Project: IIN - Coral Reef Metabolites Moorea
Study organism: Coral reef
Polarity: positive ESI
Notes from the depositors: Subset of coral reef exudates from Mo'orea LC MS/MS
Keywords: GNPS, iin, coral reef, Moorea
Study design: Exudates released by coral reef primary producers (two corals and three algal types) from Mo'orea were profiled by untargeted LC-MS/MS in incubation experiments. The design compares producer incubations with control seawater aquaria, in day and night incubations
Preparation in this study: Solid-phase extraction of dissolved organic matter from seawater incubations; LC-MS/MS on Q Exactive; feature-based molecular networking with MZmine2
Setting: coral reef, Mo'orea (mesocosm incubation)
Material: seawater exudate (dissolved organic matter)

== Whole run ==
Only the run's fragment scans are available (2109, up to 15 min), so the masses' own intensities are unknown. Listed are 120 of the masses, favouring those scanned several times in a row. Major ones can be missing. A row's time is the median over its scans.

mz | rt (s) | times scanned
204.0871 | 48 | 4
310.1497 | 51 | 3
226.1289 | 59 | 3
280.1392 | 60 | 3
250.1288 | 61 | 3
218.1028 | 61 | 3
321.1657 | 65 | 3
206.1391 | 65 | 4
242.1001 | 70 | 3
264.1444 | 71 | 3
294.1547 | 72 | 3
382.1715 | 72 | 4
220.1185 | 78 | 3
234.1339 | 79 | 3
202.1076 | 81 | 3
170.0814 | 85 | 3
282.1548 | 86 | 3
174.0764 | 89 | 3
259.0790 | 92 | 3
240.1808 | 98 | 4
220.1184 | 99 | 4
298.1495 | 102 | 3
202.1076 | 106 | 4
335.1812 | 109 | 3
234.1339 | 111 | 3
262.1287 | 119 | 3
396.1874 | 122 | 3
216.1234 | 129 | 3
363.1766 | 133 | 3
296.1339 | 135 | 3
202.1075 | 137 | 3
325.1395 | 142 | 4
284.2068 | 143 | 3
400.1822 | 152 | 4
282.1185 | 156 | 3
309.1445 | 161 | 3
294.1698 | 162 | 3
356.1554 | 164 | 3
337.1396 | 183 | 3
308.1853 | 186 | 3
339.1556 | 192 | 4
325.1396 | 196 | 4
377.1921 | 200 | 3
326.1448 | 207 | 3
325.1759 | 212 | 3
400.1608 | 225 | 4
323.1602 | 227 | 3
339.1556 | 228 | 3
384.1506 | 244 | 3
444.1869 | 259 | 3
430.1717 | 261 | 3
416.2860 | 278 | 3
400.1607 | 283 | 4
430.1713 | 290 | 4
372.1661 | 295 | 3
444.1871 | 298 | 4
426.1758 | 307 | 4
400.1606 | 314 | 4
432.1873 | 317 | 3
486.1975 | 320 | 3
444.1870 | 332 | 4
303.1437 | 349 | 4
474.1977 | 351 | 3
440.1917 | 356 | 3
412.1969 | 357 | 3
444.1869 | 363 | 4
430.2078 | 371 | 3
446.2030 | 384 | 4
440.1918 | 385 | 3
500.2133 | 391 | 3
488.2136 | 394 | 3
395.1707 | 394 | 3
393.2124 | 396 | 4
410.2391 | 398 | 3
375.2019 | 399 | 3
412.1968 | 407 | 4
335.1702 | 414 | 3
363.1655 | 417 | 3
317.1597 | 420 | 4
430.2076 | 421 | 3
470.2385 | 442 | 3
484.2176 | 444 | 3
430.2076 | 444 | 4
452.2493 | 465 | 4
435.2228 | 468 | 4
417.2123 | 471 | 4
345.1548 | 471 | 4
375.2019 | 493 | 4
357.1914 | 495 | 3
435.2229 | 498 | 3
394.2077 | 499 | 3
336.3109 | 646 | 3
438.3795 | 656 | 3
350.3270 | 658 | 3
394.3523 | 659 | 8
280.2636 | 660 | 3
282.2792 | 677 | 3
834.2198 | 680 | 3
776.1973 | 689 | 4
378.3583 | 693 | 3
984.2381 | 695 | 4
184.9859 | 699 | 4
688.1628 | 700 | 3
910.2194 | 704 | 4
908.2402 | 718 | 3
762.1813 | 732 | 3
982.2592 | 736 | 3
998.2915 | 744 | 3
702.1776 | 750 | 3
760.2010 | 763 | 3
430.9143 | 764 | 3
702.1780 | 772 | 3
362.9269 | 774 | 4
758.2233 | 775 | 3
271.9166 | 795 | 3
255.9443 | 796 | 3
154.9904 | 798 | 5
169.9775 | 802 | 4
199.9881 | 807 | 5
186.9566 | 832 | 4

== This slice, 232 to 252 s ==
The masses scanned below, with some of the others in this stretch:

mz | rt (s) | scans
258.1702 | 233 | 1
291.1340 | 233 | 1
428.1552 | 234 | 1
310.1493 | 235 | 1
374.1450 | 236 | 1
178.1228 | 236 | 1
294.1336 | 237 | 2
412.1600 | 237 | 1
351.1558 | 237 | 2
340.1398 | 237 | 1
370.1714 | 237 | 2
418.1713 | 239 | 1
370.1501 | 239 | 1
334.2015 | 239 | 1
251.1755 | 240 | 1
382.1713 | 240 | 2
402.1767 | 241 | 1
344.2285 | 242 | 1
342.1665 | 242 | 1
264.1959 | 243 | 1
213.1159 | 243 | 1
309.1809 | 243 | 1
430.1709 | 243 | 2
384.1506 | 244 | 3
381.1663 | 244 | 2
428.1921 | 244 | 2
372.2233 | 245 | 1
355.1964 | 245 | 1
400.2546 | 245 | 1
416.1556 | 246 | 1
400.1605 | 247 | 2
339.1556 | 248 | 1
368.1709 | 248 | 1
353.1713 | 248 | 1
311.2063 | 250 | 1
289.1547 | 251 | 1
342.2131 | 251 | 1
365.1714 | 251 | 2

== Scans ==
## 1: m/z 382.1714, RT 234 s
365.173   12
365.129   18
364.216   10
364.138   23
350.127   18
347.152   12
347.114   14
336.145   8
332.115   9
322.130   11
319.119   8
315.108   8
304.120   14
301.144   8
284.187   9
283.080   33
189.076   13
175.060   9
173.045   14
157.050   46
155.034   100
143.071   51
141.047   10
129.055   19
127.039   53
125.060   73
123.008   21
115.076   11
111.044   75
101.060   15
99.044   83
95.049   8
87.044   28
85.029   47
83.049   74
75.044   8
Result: Ion C15H28NO10+, likely [M+NH4]+ of C15H24O10; structure open.
Peak assignments: 75.044 C3H7O2+ | 83.049 C5H7O+ | 85.029 C4H5O2+ | 87.044 C4H7O2+ | 95.049 C6H7O+ | 99.044 C5H7O2+ | 101.060 C5H9O2+ | 111.044 C6H7O2+ | 115.076 C6H11O2+ | 125.060 C7H9O2+ | 127.039 C6H7O3+ | 129.055 C6H9O3+ | 143.071 C7H11O3+ | 155.034 C7H7O4+ | 157.050 C7H9O4+ | 173.045 C7H9O5+ | 175.060 C7H11O5+ | 189.076 C8H13O5+ | 283.080 C13H15O7+ | 315.108 C14H19O8+

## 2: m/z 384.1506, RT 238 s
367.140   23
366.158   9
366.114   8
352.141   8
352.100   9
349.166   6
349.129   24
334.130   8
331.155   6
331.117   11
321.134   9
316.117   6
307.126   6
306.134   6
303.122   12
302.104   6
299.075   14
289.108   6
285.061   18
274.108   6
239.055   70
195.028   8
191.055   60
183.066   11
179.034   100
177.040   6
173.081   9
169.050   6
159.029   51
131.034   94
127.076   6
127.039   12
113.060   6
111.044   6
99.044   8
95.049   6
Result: Ion C14H26NO11+, likely [M+NH4]+ of C14H22O11; structure open.
Peak assignments: 95.049 C6H7O+ | 99.044 C5H7O2+ | 111.044 C6H7O2+ | 113.060 C6H9O2+ | 127.039 C6H7O3+ | 127.076 C7H11O2+ | 131.034 C5H7O4+ | 159.029 C6H7O5+ | 169.050 C8H9O4+ | 173.081 C8H13O4+ | 177.040 C6H9O6+ | 179.034 C9H7O4+ | 183.066 C9H11O4+ | 191.055 C7H11O6+ | 195.028 C9H7O5+ | 239.055 C11H11O6+ | 285.061 C12H13O8+

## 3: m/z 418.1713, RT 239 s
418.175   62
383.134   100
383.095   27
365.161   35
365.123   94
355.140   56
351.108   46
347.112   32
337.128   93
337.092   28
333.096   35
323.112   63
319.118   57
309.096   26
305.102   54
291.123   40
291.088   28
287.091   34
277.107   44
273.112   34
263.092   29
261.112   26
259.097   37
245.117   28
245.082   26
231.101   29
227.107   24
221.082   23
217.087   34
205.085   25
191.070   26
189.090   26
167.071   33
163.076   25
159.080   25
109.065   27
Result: Ion C18H28NO10+, likely [M+NH4]+ of C18H24O10; structure open.
Peak assignments: 109.065 C7H9O+ | 159.080 C11H11O+ | 163.076 C10H11O2+ | 167.071 C9H11O3+ | 189.090 C12H13O2+ | 191.070 C11H11O3+ | 205.085 C12H13O3+ | 217.087 C13H13O3+ | 221.082 C12H13O4+ | 227.107 C15H15O2+ | 245.117 C15H17O3+ | 259.097 C15H15O4+ | 261.112 C15H17O4+ | 273.112 C16H17O4+ | 277.107 C15H17O5+ | 287.091 C16H15O5+ | 291.123 C16H19O5+ | 305.102 C16H17O6+ | 309.096 C15H17O7+ | 319.118 C17H19O6+ | 323.112 C16H19O7+ | 337.092 C16H17O8+ | 337.128 C17H21O7+ | 347.112 C18H19O7+ | 351.108 C17H19O8+ | 355.140 C17H23O8+ | 365.123 C18H21O8+ | 383.134 C18H23O9+ | 418.175 precursor

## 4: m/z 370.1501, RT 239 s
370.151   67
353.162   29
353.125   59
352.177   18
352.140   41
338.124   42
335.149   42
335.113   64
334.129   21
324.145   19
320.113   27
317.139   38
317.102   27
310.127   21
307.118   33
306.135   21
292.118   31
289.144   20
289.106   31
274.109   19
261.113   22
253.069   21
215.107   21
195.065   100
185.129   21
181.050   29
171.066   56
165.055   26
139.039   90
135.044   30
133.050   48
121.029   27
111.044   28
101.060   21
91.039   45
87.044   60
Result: Ion formula C17H24NO8+; adduct and structure open.
Peak assignments: 87.044 C4H7O2+ | 91.039 C3H7O3+ | 101.060 C5H9O2+ | 111.044 C6H7O2+ | 121.029 C7H5O2+ | 133.050 C5H9O4+ | 135.044 C8H7O2+ | 139.039 C7H7O3+ | 165.055 C9H9O3+ | 171.066 C8H11O4+ | 181.050 C9H9O4+ | 195.065 C10H11O4+ | 215.107 C14H15O2+ | 261.113 C15H17O4+ | 289.106 C16H17O5+ | 292.118 C15H18NO5+ | 306.135 C16H20NO5+ | 307.118 C16H19O6+ | 317.102 C17H17O6+ | 320.113 C16H18NO6+ | 324.145 C16H22NO6+ | 334.129 C17H20NO6+ | 335.113 C17H19O7+ | 338.124 C16H20NO7+ | 352.140 C17H22NO7+ | 370.151 precursor

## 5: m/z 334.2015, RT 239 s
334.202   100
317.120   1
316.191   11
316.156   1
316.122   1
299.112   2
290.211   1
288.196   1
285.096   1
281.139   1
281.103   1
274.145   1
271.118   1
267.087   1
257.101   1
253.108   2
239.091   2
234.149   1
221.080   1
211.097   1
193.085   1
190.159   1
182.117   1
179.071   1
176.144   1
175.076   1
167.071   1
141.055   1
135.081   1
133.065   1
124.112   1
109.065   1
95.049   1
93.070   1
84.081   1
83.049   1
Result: Ion C19H28NO4+, likely [M+H]+ of C19H27NO4; structure open.
Peak assignments: 83.049 C5H7O+ | 84.081 C5H10N+ | 93.070 C7H9+ | 95.049 C6H7O+ | 109.065 C7H9O+ | 124.112 C8H14N+ | 133.065 C9H9O+ | 135.081 C9H11O+ | 141.055 C7H9O3+ | 167.071 C9H11O3+ | 175.076 C11H11O2+ | 176.144 C12H18N+ | 179.071 C10H11O3+ | 182.117 C10H16NO2+ | 190.159 C13H20N+ | 211.097 C11H15O4+ | 221.080 C12H13O4+ | 234.149 C14H20NO2+ | 288.196 C18H26NO2+ | 290.211 C18H28NO2+ | 316.191 C19H26NO3+ | 334.202 precursor

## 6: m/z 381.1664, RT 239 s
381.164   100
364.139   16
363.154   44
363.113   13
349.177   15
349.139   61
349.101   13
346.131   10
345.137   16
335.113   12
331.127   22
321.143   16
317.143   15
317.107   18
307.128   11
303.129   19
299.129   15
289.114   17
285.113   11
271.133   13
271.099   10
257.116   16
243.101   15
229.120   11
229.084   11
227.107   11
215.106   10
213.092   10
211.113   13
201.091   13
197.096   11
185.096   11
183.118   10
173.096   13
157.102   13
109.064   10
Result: Ion C18H25N2O7+, likely [M+H]+ of C18H24N2O7; structure open. This scan alone may not settle the call.
Peak assignments: 109.064 C7H9O+ | 157.102 C12H13+ | 173.096 C12H13O+ | 183.118 C14H15+ | 185.096 C13H13O+ | 197.096 C14H13O+ | 201.091 C13H13O2+ | 211.113 C15H15O+ | 213.092 C14H13O2+ | 215.106 C14H15O2+ | 227.107 C15H15O2+ | 243.101 C15H15O3+ | 271.133 C17H19O3+ | 285.113 C17H17O4+ | 335.113 C17H19O7+ | 349.139 C17H21N2O6+ | 363.154 C18H23N2O6+ | 364.139 C18H22NO7+ | 381.164 precursor

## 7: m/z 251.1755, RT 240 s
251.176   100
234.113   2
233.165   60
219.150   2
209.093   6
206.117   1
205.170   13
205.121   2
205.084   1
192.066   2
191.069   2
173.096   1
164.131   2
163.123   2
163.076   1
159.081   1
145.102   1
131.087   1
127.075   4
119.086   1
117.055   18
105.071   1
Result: Ion C14H23N2O2+, likely [M+H]+ of C14H22N2O2; structure open.
Peak assignments: 127.075 C7H11O2+ | 205.170 C13H21N2+ | 233.165 C14H21N2O+ | 251.176 precursor

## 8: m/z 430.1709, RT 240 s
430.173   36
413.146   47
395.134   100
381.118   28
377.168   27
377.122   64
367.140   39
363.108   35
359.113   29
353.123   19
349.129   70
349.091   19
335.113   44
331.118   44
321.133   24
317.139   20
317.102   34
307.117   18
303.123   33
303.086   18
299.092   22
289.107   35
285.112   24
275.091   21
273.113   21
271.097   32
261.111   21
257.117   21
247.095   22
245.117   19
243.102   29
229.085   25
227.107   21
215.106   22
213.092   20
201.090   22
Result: Ion formula C19H28NO10+; adduct and structure open.
Peak assignments: 201.090 C13H13O2+ | 213.092 C14H13O2+ | 215.106 C14H15O2+ | 227.107 C15H15O2+ | 229.085 C14H13O3+ | 245.117 C15H17O3+ | 257.117 C16H17O3+ | 271.097 C16H15O4+ | 273.113 C16H17O4+ | 285.112 C17H17O4+ | 289.107 C16H17O5+ | 299.092 C17H15O5+ | 303.086 C16H15O6+ | 303.123 C17H19O5+ | 307.117 C16H19O6+ | 317.102 C17H17O6+ | 317.139 C18H21O5+ | 321.133 C17H21O6+ | 331.118 C18H19O6+ | 335.113 C17H19O7+ | 349.091 C17H17O8+ | 349.129 C18H21O7+ | 353.123 C17H21O8+ | 359.113 C19H19O7+ | 363.108 C18H19O8+ | 367.140 C18H23O8+ | 377.122 C19H21O8+ | 377.168 C16H27NO9+• | 381.118 C18H21O9+ | 395.134 C19H23O9+ | 430.173 precursor

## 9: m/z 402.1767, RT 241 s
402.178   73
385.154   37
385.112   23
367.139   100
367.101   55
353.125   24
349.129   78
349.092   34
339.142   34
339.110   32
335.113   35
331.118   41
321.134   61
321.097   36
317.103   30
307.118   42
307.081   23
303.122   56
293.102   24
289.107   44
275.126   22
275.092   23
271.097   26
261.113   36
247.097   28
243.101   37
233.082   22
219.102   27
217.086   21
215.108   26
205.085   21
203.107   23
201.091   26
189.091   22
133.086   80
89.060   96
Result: Ion C18H28NO9+, likely [M+NH4]+ of C18H24O9; structure open.
Peak assignments: 89.060 C4H9O2+ | 133.086 C6H13O3+ | 189.091 C12H13O2+ | 201.091 C13H13O2+ | 203.107 C13H15O2+ | 205.085 C12H13O3+ | 215.108 C14H15O2+ | 217.086 C13H13O3+ | 219.102 C13H15O3+ | 243.101 C15H15O3+ | 261.113 C15H17O4+ | 271.097 C16H15O4+ | 275.092 C15H15O5+ | 289.107 C16H17O5+ | 293.102 C15H17O6+ | 303.122 C17H19O5+ | 307.081 C15H15O7+ | 307.118 C16H19O6+ | 317.103 C17H17O6+ | 321.097 C16H17O7+ | 321.134 C17H21O6+ | 331.118 C18H19O6+ | 335.113 C17H19O7+ | 349.129 C18H21O7+ | 367.139 C18H23O8+ | 402.178 precursor

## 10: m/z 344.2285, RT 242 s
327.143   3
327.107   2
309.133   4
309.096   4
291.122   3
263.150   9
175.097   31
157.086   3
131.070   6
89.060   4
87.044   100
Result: [M+NH4]+ of C14H30O8; best candidate, uncertain: heptaethylene glycol, OCCOCCOCCOCCOCCOCCOCCO.
Peak assignments: 87.044 C4H7O2+ | 131.070 C6H11O3+ | 175.097 C8H15O4+ | 263.150 C12H23O6+
Chance of each structure for C14H30O8 [M+NH4]+: 69% heptaethylene glycol, OCCOCCOCCOCCOCCOCCOCCO | 31% something else

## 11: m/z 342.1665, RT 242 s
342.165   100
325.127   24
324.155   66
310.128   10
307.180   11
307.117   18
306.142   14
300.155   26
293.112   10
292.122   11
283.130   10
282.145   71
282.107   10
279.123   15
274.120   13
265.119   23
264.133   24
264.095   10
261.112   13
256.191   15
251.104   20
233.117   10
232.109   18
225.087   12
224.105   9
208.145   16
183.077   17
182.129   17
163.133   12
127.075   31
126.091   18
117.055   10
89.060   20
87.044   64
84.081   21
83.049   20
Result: Ion formula probably C15H24N3O6+.
Peak assignments: 83.049 C5H7O+ | 84.081 C5H10N+ | 87.044 C4H7O2+ | 89.060 C4H9O2+ | 117.055 C5H9O3+ | 126.091 C7H12NO+ | 127.075 C7H11O2+ | 163.133 C8H19O3+ | 182.129 C9H16N3O+ | 183.077 C8H11N2O3+ | 208.145 C11H18N3O+ | 224.105 C12H16O4+• | 225.087 C10H13N2O4+ | 232.109 C14H16O3+• | 233.117 C14H17O3+ | 251.104 C12H15N2O4+ | 265.119 C13H17N2O4+ | 274.120 C14H16N3O3+ | 282.145 C13H20N3O4+ | 283.130 C13H19N2O5+ | 300.155 C13H22N3O5+ | 324.155 C15H22N3O5+ | 342.165 precursor

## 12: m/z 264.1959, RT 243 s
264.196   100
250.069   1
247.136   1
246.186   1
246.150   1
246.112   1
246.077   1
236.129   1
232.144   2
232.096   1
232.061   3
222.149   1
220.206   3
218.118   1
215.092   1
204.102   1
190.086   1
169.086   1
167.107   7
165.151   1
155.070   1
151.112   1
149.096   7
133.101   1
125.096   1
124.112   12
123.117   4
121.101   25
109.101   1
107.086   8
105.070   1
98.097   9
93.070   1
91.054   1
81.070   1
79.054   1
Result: Ion formula C16H26NO2+; adduct and structure open.
Peak assignments: 93.070 C7H9+ | 98.097 C6H12N+ | 107.086 C8H11+ | 121.101 C9H13+ | 123.117 C9H15+ | 124.112 C8H14N+ | 133.101 C10H13+ | 149.096 C10H13O+ | 167.107 C10H15O2+ | 220.206 C15H26N+ | 246.186 C16H24NO+ | 264.196 precursor

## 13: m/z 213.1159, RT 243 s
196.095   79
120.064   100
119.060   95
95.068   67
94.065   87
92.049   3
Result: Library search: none. No formula scored well. Low-mass fragments fit 94.065 C6H8N+.

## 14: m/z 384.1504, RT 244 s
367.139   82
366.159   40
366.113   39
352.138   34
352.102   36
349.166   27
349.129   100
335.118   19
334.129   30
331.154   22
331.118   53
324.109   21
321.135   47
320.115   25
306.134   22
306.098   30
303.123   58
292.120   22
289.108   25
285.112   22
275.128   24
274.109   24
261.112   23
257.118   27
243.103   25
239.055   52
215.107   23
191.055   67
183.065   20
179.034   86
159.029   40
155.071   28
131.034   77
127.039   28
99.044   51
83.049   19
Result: Ion formula C14H26NO11+; adduct and structure open. This scan alone may not settle the call. Some main peaks are unassigned, so the spectrum may be mixed.

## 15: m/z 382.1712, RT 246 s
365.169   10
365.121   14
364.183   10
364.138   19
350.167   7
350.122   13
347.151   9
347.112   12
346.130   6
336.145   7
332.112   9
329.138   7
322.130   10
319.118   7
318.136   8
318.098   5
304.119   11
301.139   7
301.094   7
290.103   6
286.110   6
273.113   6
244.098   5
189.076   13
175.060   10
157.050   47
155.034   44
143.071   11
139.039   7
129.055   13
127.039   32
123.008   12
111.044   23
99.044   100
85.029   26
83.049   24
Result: Ion C15H28NO10+, likely [M+NH4]+ of C15H24O10; structure open.
Peak assignments: 83.049 C5H7O+ | 85.029 C4H5O2+ | 99.044 C5H7O2+ | 111.044 C6H7O2+ | 127.039 C6H7O3+ | 129.055 C6H9O3+ | 139.039 C7H7O3+ | 143.071 C7H11O3+ | 155.034 C7H7O4+ | 157.050 C7H9O4+ | 175.060 C7H11O5+ | 189.076 C8H13O5+ | 350.122 C14H22O10+• | 364.138 C15H24O10+•

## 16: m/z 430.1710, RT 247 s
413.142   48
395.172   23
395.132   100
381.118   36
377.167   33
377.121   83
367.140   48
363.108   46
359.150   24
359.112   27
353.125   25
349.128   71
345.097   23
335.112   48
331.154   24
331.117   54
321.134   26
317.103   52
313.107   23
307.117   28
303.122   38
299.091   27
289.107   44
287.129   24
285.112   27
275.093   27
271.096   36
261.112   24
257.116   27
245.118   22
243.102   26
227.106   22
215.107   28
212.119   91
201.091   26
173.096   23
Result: Ion C19H28NO10+, likely [M+NH4]+ of C19H24O10; structure open.
Peak assignments: 173.096 C12H13O+ | 201.091 C13H13O2+ | 215.107 C14H15O2+ | 227.106 C15H15O2+ | 245.118 C15H17O3+ | 261.112 C15H17O4+ | 271.096 C16H15O4+ | 285.112 C17H17O4+ | 287.129 C17H19O4+ | 289.107 C16H17O5+ | 299.091 C17H15O5+ | 303.122 C17H19O5+ | 307.117 C16H19O6+ | 313.107 C18H17O5+ | 317.103 C17H17O6+ | 321.134 C17H21O6+ | 331.117 C18H19O6+ | 335.112 C17H19O7+ | 345.097 C18H17O7+ | 349.128 C18H21O7+ | 359.112 C19H19O7+ | 363.108 C18H19O8+ | 367.140 C18H23O8+ | 381.118 C18H21O9+

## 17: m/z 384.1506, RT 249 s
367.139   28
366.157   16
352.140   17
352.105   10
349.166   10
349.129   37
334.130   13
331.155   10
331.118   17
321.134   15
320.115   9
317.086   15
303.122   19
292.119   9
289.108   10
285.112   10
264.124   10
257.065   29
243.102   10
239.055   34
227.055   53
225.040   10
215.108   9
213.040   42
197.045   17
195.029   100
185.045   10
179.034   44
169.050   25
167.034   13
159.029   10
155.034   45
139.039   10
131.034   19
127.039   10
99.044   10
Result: Ion C14H26NO11+, likely [M+NH4]+ of C14H22O11; structure open.
Peak assignments: 99.044 C5H7O2+ | 127.039 C6H7O3+ | 131.034 C5H7O4+ | 139.039 C7H7O3+ | 155.034 C7H7O4+ | 159.029 C6H7O5+ | 167.034 C8H7O4+ | 169.050 C8H9O4+ | 179.034 C9H7O4+ | 185.045 C8H9O5+ | 195.029 C9H7O5+ | 197.045 C9H9O5+ | 239.055 C11H11O6+ | 257.065 C11H13O7+ | 317.086 C13H17O9+

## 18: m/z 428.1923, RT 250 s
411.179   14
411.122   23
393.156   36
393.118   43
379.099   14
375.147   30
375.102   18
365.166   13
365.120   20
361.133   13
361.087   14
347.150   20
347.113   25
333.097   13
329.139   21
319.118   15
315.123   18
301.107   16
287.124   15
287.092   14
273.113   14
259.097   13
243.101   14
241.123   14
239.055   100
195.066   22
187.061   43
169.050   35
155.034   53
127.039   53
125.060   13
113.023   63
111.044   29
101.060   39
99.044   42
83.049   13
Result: Ion formula probably C20H30NO9+.
Peak assignments: 83.049 C5H7O+ | 99.044 C5H7O2+ | 101.060 C5H9O2+ | 111.044 C6H7O2+ | 113.023 C5H5O3+ | 125.060 C7H9O2+ | 127.039 C6H7O3+ | 155.034 C7H7O4+ | 169.050 C8H9O4+ | 187.061 C8H11O5+ | 195.066 C10H11O4+ | 239.055 C11H11O6+ | 301.107 C17H17O5+ | 315.123 C18H19O5+ | 319.118 C17H19O6+ | 329.139 C19H21O5+ | 333.097 C17H17O7+ | 347.113 C18H19O7+ | 347.150 C19H23O6+
Chance of each structure for C20H26O9 [M+NH4]+: 15% Bruceine D, CC1=CC(=O)C(O)C2(C)C1CC1OC(=O)C(O)C3(O)C4(C)OCC13C2C(O)C4O | 3% 13,21-dihydroeurycomanone, CC1=CC(=O)C(O)C2(C)C1CC1OC(=O)C(O)C3(O)C(C)C(O)C4(O)OCC13C42 | 82% something else

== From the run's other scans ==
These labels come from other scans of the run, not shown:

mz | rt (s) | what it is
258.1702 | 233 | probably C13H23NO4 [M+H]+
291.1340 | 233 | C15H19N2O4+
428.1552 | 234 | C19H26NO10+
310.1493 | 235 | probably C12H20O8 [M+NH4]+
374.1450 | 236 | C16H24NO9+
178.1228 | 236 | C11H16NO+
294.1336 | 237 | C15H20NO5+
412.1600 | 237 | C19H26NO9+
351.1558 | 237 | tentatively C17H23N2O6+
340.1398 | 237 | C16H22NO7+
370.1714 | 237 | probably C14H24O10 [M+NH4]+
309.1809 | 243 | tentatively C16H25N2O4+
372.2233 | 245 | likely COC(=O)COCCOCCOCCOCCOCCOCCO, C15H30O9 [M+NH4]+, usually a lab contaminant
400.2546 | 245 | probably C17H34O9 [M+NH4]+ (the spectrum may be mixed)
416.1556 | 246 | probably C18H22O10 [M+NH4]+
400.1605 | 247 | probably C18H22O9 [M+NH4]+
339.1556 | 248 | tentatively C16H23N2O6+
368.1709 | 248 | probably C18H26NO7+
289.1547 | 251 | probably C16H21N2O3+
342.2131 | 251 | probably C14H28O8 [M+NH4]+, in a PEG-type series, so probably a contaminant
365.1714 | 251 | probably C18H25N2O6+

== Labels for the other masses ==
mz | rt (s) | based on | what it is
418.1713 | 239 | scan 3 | probably C18H24O10 [M+NH4]+
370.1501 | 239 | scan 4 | C17H24NO8+
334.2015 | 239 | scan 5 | probably C19H27NO4 [M+H]+
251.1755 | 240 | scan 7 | probably C14H22N2O2 [M+H]+
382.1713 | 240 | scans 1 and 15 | probably C15H24O10 [M+NH4]+
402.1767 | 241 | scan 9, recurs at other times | probably C18H24O9 [M+NH4]+ (perhaps background, or a peak's tail)
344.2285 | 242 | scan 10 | tentatively heptaethylene glycol, C14H30O8 [M+NH4]+, usually a lab contaminant
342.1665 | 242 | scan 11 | tentatively C15H24N3O6+
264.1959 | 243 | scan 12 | C16H26NO2+
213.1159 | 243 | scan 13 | no label
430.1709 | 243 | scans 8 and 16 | probably C19H24O10 [M+NH4]+
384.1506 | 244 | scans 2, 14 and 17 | probably C14H22O11 [M+NH4]+
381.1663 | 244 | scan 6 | probably C18H24N2O7 [M+H]+
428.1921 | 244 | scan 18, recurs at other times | tentatively C20H30NO9+ (perhaps background, or a peak's tail)
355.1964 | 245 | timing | probably [M+H]+ of the molecule that gives 372.2233 (likely COC(=O)COCCOCCOCCOCCOCCOCCO), usually a lab contaminant
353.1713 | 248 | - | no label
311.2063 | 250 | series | likely an ethoxylated polymer, in a series 44.026 Da apart in neutral mass

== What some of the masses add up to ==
- At 245 s, 2 masses probably come from one molecule, likely COC(=O)COCCOCCOCCOCCOCCOCCO (C15H30O9), usually a lab contaminant: 372.2233 [M+NH4]+ and 355.1964 [M+H]+.